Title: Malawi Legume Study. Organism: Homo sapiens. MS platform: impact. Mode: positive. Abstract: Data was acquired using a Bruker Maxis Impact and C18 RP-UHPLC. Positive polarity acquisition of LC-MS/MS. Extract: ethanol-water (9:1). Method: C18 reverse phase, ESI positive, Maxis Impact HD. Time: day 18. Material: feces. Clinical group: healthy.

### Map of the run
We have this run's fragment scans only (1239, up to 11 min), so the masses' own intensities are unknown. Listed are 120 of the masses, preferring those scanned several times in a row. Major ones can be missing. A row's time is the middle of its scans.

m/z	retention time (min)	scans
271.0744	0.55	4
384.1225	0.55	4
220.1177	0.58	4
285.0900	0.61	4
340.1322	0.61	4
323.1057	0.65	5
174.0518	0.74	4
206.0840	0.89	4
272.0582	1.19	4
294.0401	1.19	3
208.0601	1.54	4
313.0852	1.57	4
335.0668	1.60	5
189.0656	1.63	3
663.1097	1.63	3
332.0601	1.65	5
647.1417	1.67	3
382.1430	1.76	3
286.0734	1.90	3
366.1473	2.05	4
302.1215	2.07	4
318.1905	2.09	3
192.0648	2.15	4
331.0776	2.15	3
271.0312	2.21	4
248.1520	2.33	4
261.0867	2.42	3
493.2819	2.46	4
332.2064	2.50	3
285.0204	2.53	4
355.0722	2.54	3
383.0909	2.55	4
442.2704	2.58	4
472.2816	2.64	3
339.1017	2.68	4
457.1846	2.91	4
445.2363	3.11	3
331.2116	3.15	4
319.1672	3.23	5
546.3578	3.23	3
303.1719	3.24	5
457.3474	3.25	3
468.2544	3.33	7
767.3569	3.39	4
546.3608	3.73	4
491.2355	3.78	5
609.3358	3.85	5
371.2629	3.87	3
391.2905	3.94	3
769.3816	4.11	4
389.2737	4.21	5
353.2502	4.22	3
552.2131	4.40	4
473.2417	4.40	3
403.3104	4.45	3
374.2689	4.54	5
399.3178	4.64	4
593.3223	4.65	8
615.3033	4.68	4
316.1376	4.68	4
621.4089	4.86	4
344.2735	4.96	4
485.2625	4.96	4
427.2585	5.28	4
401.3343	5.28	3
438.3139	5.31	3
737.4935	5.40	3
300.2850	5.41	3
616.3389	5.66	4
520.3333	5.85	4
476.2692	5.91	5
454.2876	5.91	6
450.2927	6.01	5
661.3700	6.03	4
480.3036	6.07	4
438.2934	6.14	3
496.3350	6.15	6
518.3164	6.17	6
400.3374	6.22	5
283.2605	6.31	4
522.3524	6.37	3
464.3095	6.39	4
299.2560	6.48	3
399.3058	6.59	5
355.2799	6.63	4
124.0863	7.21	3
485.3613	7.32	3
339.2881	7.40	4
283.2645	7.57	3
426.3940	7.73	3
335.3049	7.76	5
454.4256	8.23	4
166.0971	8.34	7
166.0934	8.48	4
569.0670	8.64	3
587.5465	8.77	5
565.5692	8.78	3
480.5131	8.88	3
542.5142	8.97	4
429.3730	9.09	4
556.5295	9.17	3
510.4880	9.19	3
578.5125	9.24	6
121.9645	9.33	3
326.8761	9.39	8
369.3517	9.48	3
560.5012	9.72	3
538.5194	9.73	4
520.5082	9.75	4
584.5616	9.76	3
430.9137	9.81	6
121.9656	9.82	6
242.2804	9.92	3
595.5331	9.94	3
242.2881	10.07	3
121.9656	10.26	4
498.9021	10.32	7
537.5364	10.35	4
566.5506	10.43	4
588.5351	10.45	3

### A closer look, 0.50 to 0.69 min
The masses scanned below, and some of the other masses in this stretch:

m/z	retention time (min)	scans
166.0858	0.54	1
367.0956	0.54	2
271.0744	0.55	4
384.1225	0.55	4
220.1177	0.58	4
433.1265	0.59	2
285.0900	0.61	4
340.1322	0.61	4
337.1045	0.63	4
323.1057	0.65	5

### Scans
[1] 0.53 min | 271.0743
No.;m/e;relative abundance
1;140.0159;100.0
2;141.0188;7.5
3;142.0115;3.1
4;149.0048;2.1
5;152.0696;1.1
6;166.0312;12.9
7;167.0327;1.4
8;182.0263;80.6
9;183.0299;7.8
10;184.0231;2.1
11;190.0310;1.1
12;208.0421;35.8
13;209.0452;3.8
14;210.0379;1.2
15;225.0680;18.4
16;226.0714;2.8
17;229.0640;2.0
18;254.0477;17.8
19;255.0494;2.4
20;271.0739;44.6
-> [M+H]+ of C11H14N2O4S, probably 3-(Cystein-S-yl)paracetamol, CC(=O)Nc1ccc(O)c(SCC(N)C(=O)O)c1.
Assigned peaks: 271.0739 precursor; 254.0477 C11H12NO4S+ (NH3 lost); 225.0680 C10H13N2O2S+ (CH2O2 lost); 208.0421 C10H10NO2S+ (CH5NO2 lost); 182.0263 C8H8NO2S+ (piece *Sc1cc(NC(C)=O)ccc1O); 166.0312 C8H8NOS+; 140.0159 C6H6NOS+
Candidates for C11H14N2O4S [M+H]+, with the chance of each: 0.76 3-(Cystein-S-yl)paracetamol, CC(=O)Nc1ccc(O)c(SCC(N)C(=O)O)c1; 0.24 none of these

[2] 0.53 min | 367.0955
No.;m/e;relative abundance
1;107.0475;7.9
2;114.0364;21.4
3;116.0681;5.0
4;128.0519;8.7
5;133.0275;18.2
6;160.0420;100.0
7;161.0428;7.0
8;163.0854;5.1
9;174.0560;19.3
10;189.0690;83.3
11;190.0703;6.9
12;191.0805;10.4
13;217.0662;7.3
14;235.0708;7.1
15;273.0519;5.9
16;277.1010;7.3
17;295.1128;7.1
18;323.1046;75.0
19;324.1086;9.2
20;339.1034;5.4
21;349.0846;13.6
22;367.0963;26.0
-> Likely formula C16H18N2O6S ([M+H]+, ion C16H19N2O6S+).
Assigned peaks: 367.0963 precursor; 349.0846 C16H17N2O5S+ (H2O lost); 339.1034 C15H19N2O5S+ (CO lost); 323.1046 C15H19N2O4S+ (CO2 lost); 295.1128 C14H19N2O3S+ (C2O3 lost); 277.1010 C14H17N2O2S+ (C2H2O4 lost); 235.0708 C11H11N2O4+; 191.0805 C10H11N2O2+; 174.0560 C10H8NO2+; 163.0854 C9H11N2O+; 160.0420 C6H10NO2S+; 133.0275 C8H5O2+; 128.0519 C6H10NS+; 114.0364 C5H8NS+

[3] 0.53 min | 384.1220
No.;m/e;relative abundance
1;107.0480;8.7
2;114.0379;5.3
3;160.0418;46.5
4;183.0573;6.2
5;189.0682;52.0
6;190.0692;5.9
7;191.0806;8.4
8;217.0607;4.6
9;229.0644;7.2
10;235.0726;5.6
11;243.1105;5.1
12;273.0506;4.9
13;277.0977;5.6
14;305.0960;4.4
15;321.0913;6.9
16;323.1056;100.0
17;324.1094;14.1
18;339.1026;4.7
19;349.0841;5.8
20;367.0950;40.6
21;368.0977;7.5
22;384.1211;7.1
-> Elutes with scan 2, and the two masses fit one molecule, C16H18N2O6S, as [M+H]+ there and [M+NH4]+ here. That would make the ion C16H22N3O6S+.
Assigned peaks: 384.1211 precursor; 367.0950 C16H19N2O6S+ (NH3 lost); 349.0841 C16H17N2O5S+ (H2O + NH3 lost); 339.1026 C15H19N2O5S+ (CH3NO lost); 323.1056 C15H19N2O4S+ (CH3NO2 lost); 321.0913 C15H17N2O4S+ (CH5NO2 lost); 305.0960 C15H17N2O3S+ (CH5NO3 lost); 273.0506 C13H9N2O5+; 235.0726 C11H11N2O4+; 229.0644 C9H13N2O3S+; 217.0607 C11H9N2O3+; 191.0806 C10H11N2O2+; 189.0682 C7H13N2O2S+; 183.0573 C8H11N2OS+; 160.0418 C6H10NO2S+; 114.0379 C5H8NS+

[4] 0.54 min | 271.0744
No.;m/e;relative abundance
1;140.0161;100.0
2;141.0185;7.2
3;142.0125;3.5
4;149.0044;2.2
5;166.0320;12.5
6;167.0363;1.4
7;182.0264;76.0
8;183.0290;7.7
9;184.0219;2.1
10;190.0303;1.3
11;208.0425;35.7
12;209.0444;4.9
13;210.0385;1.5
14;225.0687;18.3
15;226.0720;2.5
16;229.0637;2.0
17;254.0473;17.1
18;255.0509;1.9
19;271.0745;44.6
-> [M+H]+ of C11H14N2O4S, probably 3-(Cystein-S-yl)paracetamol, CC(=O)Nc1ccc(O)c(SCC(N)C(=O)O)c1.
Assigned peaks: 271.0745 precursor; 254.0473 C11H12NO4S+ (NH3 lost); 225.0687 C10H13N2O2S+ (CH2O2 lost); 208.0425 C10H10NO2S+ (CH5NO2 lost); 182.0264 C8H8NO2S+ (piece *Sc1cc(NC(C)=O)ccc1O); 166.0320 C8H8NOS+; 140.0161 C6H6NOS+
Candidates for C11H14N2O4S [M+H]+, with the chance of each: 0.76 3-(Cystein-S-yl)paracetamol, CC(=O)Nc1ccc(O)c(SCC(N)C(=O)O)c1; 0.24 none of these

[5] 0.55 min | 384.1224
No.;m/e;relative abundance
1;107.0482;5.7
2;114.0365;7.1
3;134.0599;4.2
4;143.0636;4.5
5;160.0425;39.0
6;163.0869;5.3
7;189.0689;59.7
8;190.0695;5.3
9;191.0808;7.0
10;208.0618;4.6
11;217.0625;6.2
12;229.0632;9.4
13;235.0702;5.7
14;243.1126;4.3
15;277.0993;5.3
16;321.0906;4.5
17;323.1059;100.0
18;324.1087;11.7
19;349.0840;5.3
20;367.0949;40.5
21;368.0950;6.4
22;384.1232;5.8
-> Comes out with scan 2, and the two masses fit one molecule, C16H18N2O6S, as [M+H]+ there and [M+NH4]+ here. So this ion is probably C16H22N3O6S+.
Assigned peaks: 384.1232 precursor; 367.0949 C16H19N2O6S+ (NH3 lost); 349.0840 C16H17N2O5S+ (H2O + NH3 lost); 323.1059 C15H19N2O4S+ (CH3NO2 lost); 321.0906 C15H17N2O4S+ (CH5NO2 lost); 277.0993 C14H17N2O2S+; 243.1126 C14H15N2O2+; 235.0702 C11H11N2O4+; 229.0632 C9H13N2O3S+; 208.0618 C10H10NO4+; 191.0808 C10H11N2O2+; 163.0869 C9H11N2O+; 160.0425 C6H10NO2S+; 143.0636 C6H11N2S+; 134.0599 C8H8NO+; 114.0365 C5H8NS+; 107.0482 C7H7O+

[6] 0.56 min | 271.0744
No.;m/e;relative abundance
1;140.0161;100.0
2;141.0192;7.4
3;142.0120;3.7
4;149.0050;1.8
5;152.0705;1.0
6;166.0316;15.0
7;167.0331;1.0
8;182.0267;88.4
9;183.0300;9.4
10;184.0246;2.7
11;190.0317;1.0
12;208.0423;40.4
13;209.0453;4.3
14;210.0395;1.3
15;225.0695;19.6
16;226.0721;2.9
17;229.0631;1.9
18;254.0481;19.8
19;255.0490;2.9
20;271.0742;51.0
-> [M+H]+ of C11H14N2O4S, probably 3-(Cystein-S-yl)paracetamol, CC(=O)Nc1ccc(O)c(SCC(N)C(=O)O)c1.
Assigned peaks: 271.0742 precursor; 254.0481 C11H12NO4S+ (NH3 lost); 225.0695 C10H13N2O2S+ (CH2O2 lost); 208.0423 C10H10NO2S+ (CH5NO2 lost); 182.0267 C8H8NO2S+ (piece *Sc1cc(NC(C)=O)ccc1O); 166.0316 C8H8NOS+; 140.0161 C6H6NOS+
Candidates for C11H14N2O4S [M+H]+, with the chance of each: 0.76 3-(Cystein-S-yl)paracetamol, CC(=O)Nc1ccc(O)c(SCC(N)C(=O)O)c1; 0.24 none of these

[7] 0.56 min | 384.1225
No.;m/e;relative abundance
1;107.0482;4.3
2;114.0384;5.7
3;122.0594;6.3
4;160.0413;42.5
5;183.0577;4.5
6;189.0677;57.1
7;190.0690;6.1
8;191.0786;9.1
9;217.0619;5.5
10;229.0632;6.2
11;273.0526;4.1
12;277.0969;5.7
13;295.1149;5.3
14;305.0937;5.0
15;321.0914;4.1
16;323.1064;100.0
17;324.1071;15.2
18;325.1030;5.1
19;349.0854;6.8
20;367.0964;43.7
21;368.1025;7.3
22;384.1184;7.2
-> Elutes with scan 2, and the two masses fit one molecule, C16H18N2O6S, as [M+H]+ there and [M+NH4]+ here. The ion is then C16H22N3O6S+.
Assigned peaks: 384.1184 precursor; 367.0964 C16H19N2O6S+ (NH3 lost); 349.0854 C16H17N2O5S+ (H2O + NH3 lost); 323.1064 C15H19N2O4S+ (CH3NO2 lost); 321.0914 C15H17N2O4S+ (CH5NO2 lost); 305.0937 C15H17N2O3S+ (CH5NO3 lost); 229.0632 C9H13N2O3S+; 217.0619 C11H9N2O3+; 183.0577 C8H11N2OS+; 122.0594 C7H8NO+; 114.0384 C5H8NS+; 107.0482 C7H7O+

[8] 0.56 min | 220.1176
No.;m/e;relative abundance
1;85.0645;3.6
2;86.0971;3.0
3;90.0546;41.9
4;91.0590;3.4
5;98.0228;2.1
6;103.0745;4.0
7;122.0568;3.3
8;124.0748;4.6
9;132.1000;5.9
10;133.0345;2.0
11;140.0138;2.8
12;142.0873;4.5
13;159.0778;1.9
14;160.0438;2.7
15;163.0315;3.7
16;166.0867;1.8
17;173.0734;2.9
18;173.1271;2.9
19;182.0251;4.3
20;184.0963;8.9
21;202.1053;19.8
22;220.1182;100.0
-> [M+H]+ of C9H17NO5, probably pantothenic acid, CC(C)(CO)C(O)C(=O)NCCC(=O)O.
Assigned peaks: 220.1182 precursor; 184.0963 C9H14NO3+ (2 H2O lost); 166.0867 C9H12NO2+ (3 H2O lost); 142.0873 C7H12NO2+ (C2H6O3 lost); 124.0748 C7H10NO+; 103.0745 C5H11O2+ (piece *C(O)C(C)(C)CO); 98.0228 C4H4NO2+; 90.0546 C3H8NO2+; 86.0971 C5H12N+; 85.0645 C5H9O+
Candidates for C9H17NO5 [M+H]+, with the chance of each: 0.87 pantothenic acid, CC(C)(CO)C(O)C(=O)NCCC(=O)O; 0.13 none of these

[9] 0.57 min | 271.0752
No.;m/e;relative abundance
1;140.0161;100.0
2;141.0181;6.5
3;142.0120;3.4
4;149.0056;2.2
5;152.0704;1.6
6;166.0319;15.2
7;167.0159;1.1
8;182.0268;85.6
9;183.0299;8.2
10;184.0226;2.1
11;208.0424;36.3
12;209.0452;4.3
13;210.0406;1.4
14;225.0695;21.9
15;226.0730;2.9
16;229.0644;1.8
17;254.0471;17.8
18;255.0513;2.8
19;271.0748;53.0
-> [M+H]+ of C11H14N2O4S, probably 3-(Cystein-S-yl)paracetamol, CC(=O)Nc1ccc(O)c(SCC(N)C(=O)O)c1.
Assigned peaks: 271.0748 precursor; 254.0471 C11H12NO4S+ (NH3 lost); 225.0695 C10H13N2O2S+ (CH2O2 lost); 208.0424 C10H10NO2S+ (CH5NO2 lost); 182.0268 C8H8NO2S+ (piece *Sc1cc(NC(C)=O)ccc1O); 166.0319 C8H8NOS+; 140.0161 C6H6NOS+
Candidates for C11H14N2O4S [M+H]+, with the chance of each: 0.76 3-(Cystein-S-yl)paracetamol, CC(=O)Nc1ccc(O)c(SCC(N)C(=O)O)c1; 0.24 none of these

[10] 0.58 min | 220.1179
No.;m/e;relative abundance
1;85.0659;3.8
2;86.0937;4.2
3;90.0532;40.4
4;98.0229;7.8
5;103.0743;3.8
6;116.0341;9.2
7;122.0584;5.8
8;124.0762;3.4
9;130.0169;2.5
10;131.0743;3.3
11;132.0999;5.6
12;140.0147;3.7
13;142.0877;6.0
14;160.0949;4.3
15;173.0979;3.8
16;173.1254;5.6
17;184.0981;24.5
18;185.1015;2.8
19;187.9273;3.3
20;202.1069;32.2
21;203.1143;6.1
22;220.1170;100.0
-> [M+H]+ of C9H17NO5, probably pantothenic acid, CC(C)(CO)C(O)C(=O)NCCC(=O)O.
Assigned peaks: 220.1170 precursor; 202.1069 C9H16NO4+ (H2O lost); 184.0981 C9H14NO3+ (2 H2O lost); 124.0762 C7H10NO+; 116.0341 C4H6NO3+ (piece *C(=O)NCCC(=O)O); 103.0743 C5H11O2+ (piece *C(O)C(C)(C)CO); 98.0229 C4H4NO2+; 85.0659 C5H9O+
Candidates for C9H17NO5 [M+H]+, with the chance of each: 0.89 pantothenic acid, CC(C)(CO)C(O)C(=O)NCCC(=O)O; 0.11 none of these

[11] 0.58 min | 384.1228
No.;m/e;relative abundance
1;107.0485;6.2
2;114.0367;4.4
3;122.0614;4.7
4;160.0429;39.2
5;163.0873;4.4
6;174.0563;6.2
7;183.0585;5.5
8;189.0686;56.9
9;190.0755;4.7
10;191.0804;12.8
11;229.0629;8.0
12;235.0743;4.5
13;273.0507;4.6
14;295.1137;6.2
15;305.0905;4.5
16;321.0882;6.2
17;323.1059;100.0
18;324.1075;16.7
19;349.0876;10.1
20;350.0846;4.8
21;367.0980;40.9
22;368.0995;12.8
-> Elutes with scan 2, and the two masses fit one molecule, C16H18N2O6S, as [M+H]+ there and [M+NH4]+ here. So this ion is probably C16H22N3O6S+.
Assigned peaks: 367.0980 C16H19N2O6S+ (NH3 lost); 349.0876 C16H17N2O5S+ (H2O + NH3 lost); 323.1059 C15H19N2O4S+ (CH3NO2 lost); 321.0882 C15H17N2O4S+ (CH5NO2 lost); 273.0507 C13H9N2O5+; 235.0743 C8H15N2O4S+; 229.0629 C9H13N2O3S+; 191.0804 C10H11N2O2+; 183.0585 C8H11N2OS+; 174.0563 C10H8NO2+; 163.0873 C9H11N2O+; 160.0429 C6H10NO2S+; 122.0614 C7H8NO+; 114.0367 C5H8NS+; 107.0485 C7H7O+

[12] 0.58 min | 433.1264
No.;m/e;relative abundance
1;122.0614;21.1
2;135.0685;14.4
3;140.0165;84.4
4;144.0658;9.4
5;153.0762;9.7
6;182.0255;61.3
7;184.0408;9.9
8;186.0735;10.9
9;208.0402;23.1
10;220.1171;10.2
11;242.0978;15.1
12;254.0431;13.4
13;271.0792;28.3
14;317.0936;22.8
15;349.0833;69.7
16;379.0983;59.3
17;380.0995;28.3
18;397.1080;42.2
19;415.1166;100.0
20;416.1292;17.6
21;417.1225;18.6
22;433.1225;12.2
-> Losses from the precursor: H2O to 415.1166. Small ions: 144.0658 C6H10NO3+, 122.0614 C7H8NO+. Formula candidates: C17H25N2O9S+ 0.09. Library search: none.

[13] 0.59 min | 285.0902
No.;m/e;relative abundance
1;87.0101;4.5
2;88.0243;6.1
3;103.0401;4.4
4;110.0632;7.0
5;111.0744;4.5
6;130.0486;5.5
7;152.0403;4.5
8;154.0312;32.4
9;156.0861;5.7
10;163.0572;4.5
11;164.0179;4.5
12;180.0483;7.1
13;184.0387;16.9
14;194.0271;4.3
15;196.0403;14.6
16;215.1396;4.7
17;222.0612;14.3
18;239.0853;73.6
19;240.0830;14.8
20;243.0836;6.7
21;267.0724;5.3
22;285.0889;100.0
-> Likely formula C12H16N2O4S ([M+H]+, ion C12H17N2O4S+). A better scan would help confirm this.
Assigned peaks: 285.0889 precursor; 239.0853 C11H15N2O2S+ (CH2O2 lost); 194.0271 C9H8NO2S+ (C3H9NO2 lost); 184.0387 C11H6NO2+; 180.0483 C9H10NOS+; 163.0572 C10H11S+; 154.0312 C7H8NOS+; 103.0401 C4H7O3+
Candidates for C12H16N2O4S [M+H]+, with the chance of each: 0.18 CC(=O)Nc1ccc(O)c(SCCC(N)C(=O)O)c1 (in silico); 0.82 none of these

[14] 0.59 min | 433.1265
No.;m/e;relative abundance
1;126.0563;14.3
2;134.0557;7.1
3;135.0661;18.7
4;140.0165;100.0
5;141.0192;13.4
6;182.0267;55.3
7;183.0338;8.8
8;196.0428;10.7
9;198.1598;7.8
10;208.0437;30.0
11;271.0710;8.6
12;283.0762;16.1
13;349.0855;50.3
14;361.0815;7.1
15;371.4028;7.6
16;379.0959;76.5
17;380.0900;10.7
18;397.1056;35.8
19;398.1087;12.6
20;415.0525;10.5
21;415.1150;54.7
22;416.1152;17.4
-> Losses from the precursor: H2O to 415.1150, 2 H2O to 397.1056, 3 H2O to 379.0959. Small ions: 126.0563 C6H8NO2+. Formula candidates: C17H25N2O9S+ 0.13. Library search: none.

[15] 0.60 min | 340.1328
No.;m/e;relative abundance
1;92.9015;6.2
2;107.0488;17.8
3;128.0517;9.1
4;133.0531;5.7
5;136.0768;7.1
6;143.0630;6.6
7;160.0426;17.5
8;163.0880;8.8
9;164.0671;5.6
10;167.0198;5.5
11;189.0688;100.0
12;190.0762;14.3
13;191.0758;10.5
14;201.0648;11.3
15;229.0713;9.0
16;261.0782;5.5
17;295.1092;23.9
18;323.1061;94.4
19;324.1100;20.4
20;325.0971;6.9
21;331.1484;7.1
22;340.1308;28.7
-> Tentatively CC1(C)SC(CNC(=O)C(N)c2ccc(O)cc2)NC1C(=O)O (C15H21N3O4S, [M+H]+).
Assigned peaks: 340.1308 precursor; 323.1061 C15H19N2O4S+ (NH3 lost); 295.1092 C14H19N2O3S+ (CH3NO lost); 201.0648 C11H9N2O2+; 189.0688 C7H13N2O2S+; 164.0671 C4H10N3O4+; 163.0880 C9H11N2O+; 160.0426 C6H10NO2S+; 143.0630 C6H11N2S+; 136.0768 C8H10NO+; 128.0517 C6H10NS+; 107.0488 C7H7O+
Candidates for C15H21N3O4S [M+H]+, with the chance of each: 0.69 CC1(C)SC(CNC(=O)C(N)c2ccc(O)cc2)NC1C(=O)O; 0.31 none of these

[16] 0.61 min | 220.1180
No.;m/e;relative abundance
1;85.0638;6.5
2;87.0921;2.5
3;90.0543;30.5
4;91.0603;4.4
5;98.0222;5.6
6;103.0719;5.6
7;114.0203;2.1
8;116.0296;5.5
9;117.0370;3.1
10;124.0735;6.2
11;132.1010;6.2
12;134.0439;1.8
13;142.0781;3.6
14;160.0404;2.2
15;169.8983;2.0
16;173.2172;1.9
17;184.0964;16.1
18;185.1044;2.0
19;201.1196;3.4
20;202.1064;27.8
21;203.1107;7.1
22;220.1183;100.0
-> [M+H]+ of C9H17NO5, probably pantothenic acid, CC(C)(CO)C(O)C(=O)NCCC(=O)O. A better scan would help confirm this.
Assigned peaks: 220.1183 precursor; 202.1064 C9H16NO4+ (H2O lost); 184.0964 C9H14NO3+ (2 H2O lost); 134.0439 C4H8NO4+ (C5H10O lost); 132.1010 C6H14NO2+ (C3H4O3 lost); 90.0543 C3H8NO2+; 85.0638 C5H9O+
Candidates for C9H17NO5 [M+H]+, with the chance of each: 0.86 pantothenic acid, CC(C)(CO)C(O)C(=O)NCCC(=O)O; 0.14 none of these

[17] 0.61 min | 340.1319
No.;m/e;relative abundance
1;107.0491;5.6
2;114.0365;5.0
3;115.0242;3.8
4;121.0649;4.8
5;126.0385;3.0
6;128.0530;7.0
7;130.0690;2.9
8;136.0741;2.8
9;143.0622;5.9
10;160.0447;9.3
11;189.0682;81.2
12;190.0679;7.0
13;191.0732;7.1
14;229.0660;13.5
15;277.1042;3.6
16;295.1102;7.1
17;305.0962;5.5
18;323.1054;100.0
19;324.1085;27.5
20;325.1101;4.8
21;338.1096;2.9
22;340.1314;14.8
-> [M+H]+ of C15H21N3O4S, probably CC1(C)SC(CNC(=O)C(N)c2ccc(O)cc2)NC1C(=O)O.
Assigned peaks: 340.1314 precursor; 323.1054 C15H19N2O4S+ (NH3 lost); 305.0962 C15H17N2O3S+ (H2O + NH3 lost); 295.1102 C14H19N2O3S+ (CH3NO lost); 229.0660 C9H13N2O3S+; 190.0679 C11H12NS+; 189.0682 C7H13N2O2S+ (piece *NCC1NC(C(=O)O)C(C)(C)S1); 128.0530 C6H10NS+; 121.0649 C8H9O+; 114.0365 C5H8NS+; 107.0491 C7H7O+
Candidates for C15H21N3O4S [M+H]+, with the chance of each: 0.71 CC1(C)SC(CNC(=O)C(N)c2ccc(O)cc2)NC1C(=O)O; 0.29 none of these

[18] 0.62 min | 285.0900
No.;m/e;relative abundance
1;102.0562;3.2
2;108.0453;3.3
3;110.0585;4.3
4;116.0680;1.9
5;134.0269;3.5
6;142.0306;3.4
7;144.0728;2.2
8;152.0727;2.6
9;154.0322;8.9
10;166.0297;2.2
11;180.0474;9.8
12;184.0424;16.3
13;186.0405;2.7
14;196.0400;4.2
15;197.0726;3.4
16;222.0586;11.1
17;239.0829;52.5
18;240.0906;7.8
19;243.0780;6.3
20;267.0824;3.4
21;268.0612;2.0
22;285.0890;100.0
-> Likely formula C12H16N2O4S ([M+H]+, ion C12H17N2O4S+).

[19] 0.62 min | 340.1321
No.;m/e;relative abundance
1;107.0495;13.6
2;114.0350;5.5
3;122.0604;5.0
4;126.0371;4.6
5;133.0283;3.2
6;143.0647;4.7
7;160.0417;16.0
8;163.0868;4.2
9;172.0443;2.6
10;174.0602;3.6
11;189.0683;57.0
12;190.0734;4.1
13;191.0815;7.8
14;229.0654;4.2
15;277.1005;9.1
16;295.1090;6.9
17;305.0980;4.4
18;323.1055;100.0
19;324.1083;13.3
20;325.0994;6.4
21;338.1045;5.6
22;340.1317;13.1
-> [M+H]+ of C15H21N3O4S, probably CC1(C)SC(CNC(=O)C(N)c2ccc(O)cc2)NC1C(=O)O.
Assigned peaks: 340.1317 precursor; 323.1055 C15H19N2O4S+ (NH3 lost); 305.0980 C15H17N2O3S+ (H2O + NH3 lost); 295.1090 C14H19N2O3S+ (CH3NO lost); 277.1005 C14H17N2O2S+ (CH5NO2 lost); 229.0654 C9H13N2O3S+; 191.0815 C10H11N2O2+; 189.0683 C7H13N2O2S+ (piece *NCC1NC(C(=O)O)C(C)(C)S1); 163.0868 C9H11N2O+; 160.0417 C6H10NO2S+ (piece *C1NC(C(=O)O)C(C)(C)S1); 143.0647 C6H11N2S+; 126.0371 C6H8NS+; 122.0604 C7H8NO+ (piece *C(N)c1ccc(O)cc1); 107.0495 C7H7O+
Candidates for C15H21N3O4S [M+H]+, with the chance of each: 0.71 CC1(C)SC(CNC(=O)C(N)c2ccc(O)cc2)NC1C(=O)O; 0.29 none of these

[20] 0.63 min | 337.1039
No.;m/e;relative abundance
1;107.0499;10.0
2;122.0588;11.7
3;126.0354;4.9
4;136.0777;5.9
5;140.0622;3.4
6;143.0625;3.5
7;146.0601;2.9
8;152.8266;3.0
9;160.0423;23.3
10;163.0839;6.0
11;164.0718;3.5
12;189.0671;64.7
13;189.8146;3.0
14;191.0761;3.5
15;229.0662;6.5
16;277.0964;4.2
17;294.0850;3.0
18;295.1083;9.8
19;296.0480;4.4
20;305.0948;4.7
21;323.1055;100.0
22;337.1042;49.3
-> Tentative composition C18H18NaO5+. Another ion of the same compound would help confirm this.

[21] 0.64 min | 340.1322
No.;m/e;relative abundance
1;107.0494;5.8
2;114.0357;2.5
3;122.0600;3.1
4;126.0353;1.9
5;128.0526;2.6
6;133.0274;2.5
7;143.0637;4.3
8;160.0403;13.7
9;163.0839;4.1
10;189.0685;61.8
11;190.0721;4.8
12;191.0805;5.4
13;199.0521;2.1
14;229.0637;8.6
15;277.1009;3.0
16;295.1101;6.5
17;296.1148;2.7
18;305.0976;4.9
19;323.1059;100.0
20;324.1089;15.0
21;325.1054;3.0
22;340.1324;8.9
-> [M+H]+ of C15H21N3O4S, probably CC1(C)SC(CNC(=O)C(N)c2ccc(O)cc2)NC1C(=O)O.
Assigned peaks: 340.1324 precursor; 323.1059 C15H19N2O4S+ (NH3 lost); 305.0976 C15H17N2O3S+ (H2O + NH3 lost); 295.1101 C14H19N2O3S+ (CH3NO lost); 229.0637 C9H13N2O3S+; 191.0805 C10H11N2O2+; 189.0685 C7H13N2O2S+ (piece *NCC1NC(C(=O)O)C(C)(C)S1); 160.0403 C9H6NO2+; 143.0637 C6H11N2S+; 107.0494 C7H7O+
Candidates for C15H21N3O4S [M+H]+, with the chance of each: 0.72 CC1(C)SC(CNC(=O)C(N)c2ccc(O)cc2)NC1C(=O)O; 0.28 none of these

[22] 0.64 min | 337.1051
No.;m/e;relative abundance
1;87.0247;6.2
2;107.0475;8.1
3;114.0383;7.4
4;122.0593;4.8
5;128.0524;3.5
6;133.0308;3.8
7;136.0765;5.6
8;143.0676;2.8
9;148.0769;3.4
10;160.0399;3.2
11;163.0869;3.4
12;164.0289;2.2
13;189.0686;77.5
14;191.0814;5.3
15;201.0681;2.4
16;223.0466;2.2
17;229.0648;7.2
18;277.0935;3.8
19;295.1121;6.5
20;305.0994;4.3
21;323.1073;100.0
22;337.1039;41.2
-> Tentative composition C18H18NaO5+. Another ion of the same compound would help confirm this.

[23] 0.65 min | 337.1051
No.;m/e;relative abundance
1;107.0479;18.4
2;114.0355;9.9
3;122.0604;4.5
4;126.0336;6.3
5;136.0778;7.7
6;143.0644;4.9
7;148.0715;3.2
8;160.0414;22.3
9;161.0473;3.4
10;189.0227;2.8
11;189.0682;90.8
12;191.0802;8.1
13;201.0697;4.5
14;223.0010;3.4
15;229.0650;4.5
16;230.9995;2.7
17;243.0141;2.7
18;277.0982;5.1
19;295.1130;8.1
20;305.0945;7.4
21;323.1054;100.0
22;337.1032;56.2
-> Tentative composition C18H18NaO5+. Another ion of the same compound would help confirm this.

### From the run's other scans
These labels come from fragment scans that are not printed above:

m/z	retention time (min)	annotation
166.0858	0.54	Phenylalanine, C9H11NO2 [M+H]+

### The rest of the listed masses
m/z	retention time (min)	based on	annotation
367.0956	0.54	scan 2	probably C16H18N2O6S [M+H]+
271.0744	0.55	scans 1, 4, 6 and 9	likely 3-(Cystein-S-yl)paracetamol, C11H14N2O4S [M+H]+
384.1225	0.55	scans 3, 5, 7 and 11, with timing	probably [M+NH4]+ of the molecule that gives 367.0956 (C16H18N2O6S)
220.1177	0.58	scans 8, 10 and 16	likely pantothenic acid, C9H17NO5 [M+H]+
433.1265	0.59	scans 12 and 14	not assigned
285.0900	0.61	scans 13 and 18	probably C12H16N2O4S [M+H]+
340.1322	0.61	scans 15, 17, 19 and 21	likely CC1(C)SC(CNC(=O)C(N)c2ccc(O)cc2)NC1C(=O)O, C15H21N3O4S [M+H]+
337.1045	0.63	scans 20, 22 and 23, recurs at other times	tentatively C18H18NaO5+ (perhaps background, or a peak's tail)
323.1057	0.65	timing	probably [M+H-NH3]+ of the molecule that gives 340.1322 (likely CC1(C)SC(CNC(=O)C(N)c2ccc(O)cc2)NC1C(=O)O)

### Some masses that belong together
- At 0.54 min, 2 masses probably come from one molecule, C16H18N2O6S: 367.0956 [M+H]+ and 384.1225 [M+NH4]+.
- At 0.61 min, 2 masses probably come from one molecule, likely CC1(C)SC(CNC(=O)C(N)c2ccc(O)cc2)NC1C(=O)O (C15H21N3O4S): 340.1322 [M+H]+ and 323.1057 [M+H-NH3]+.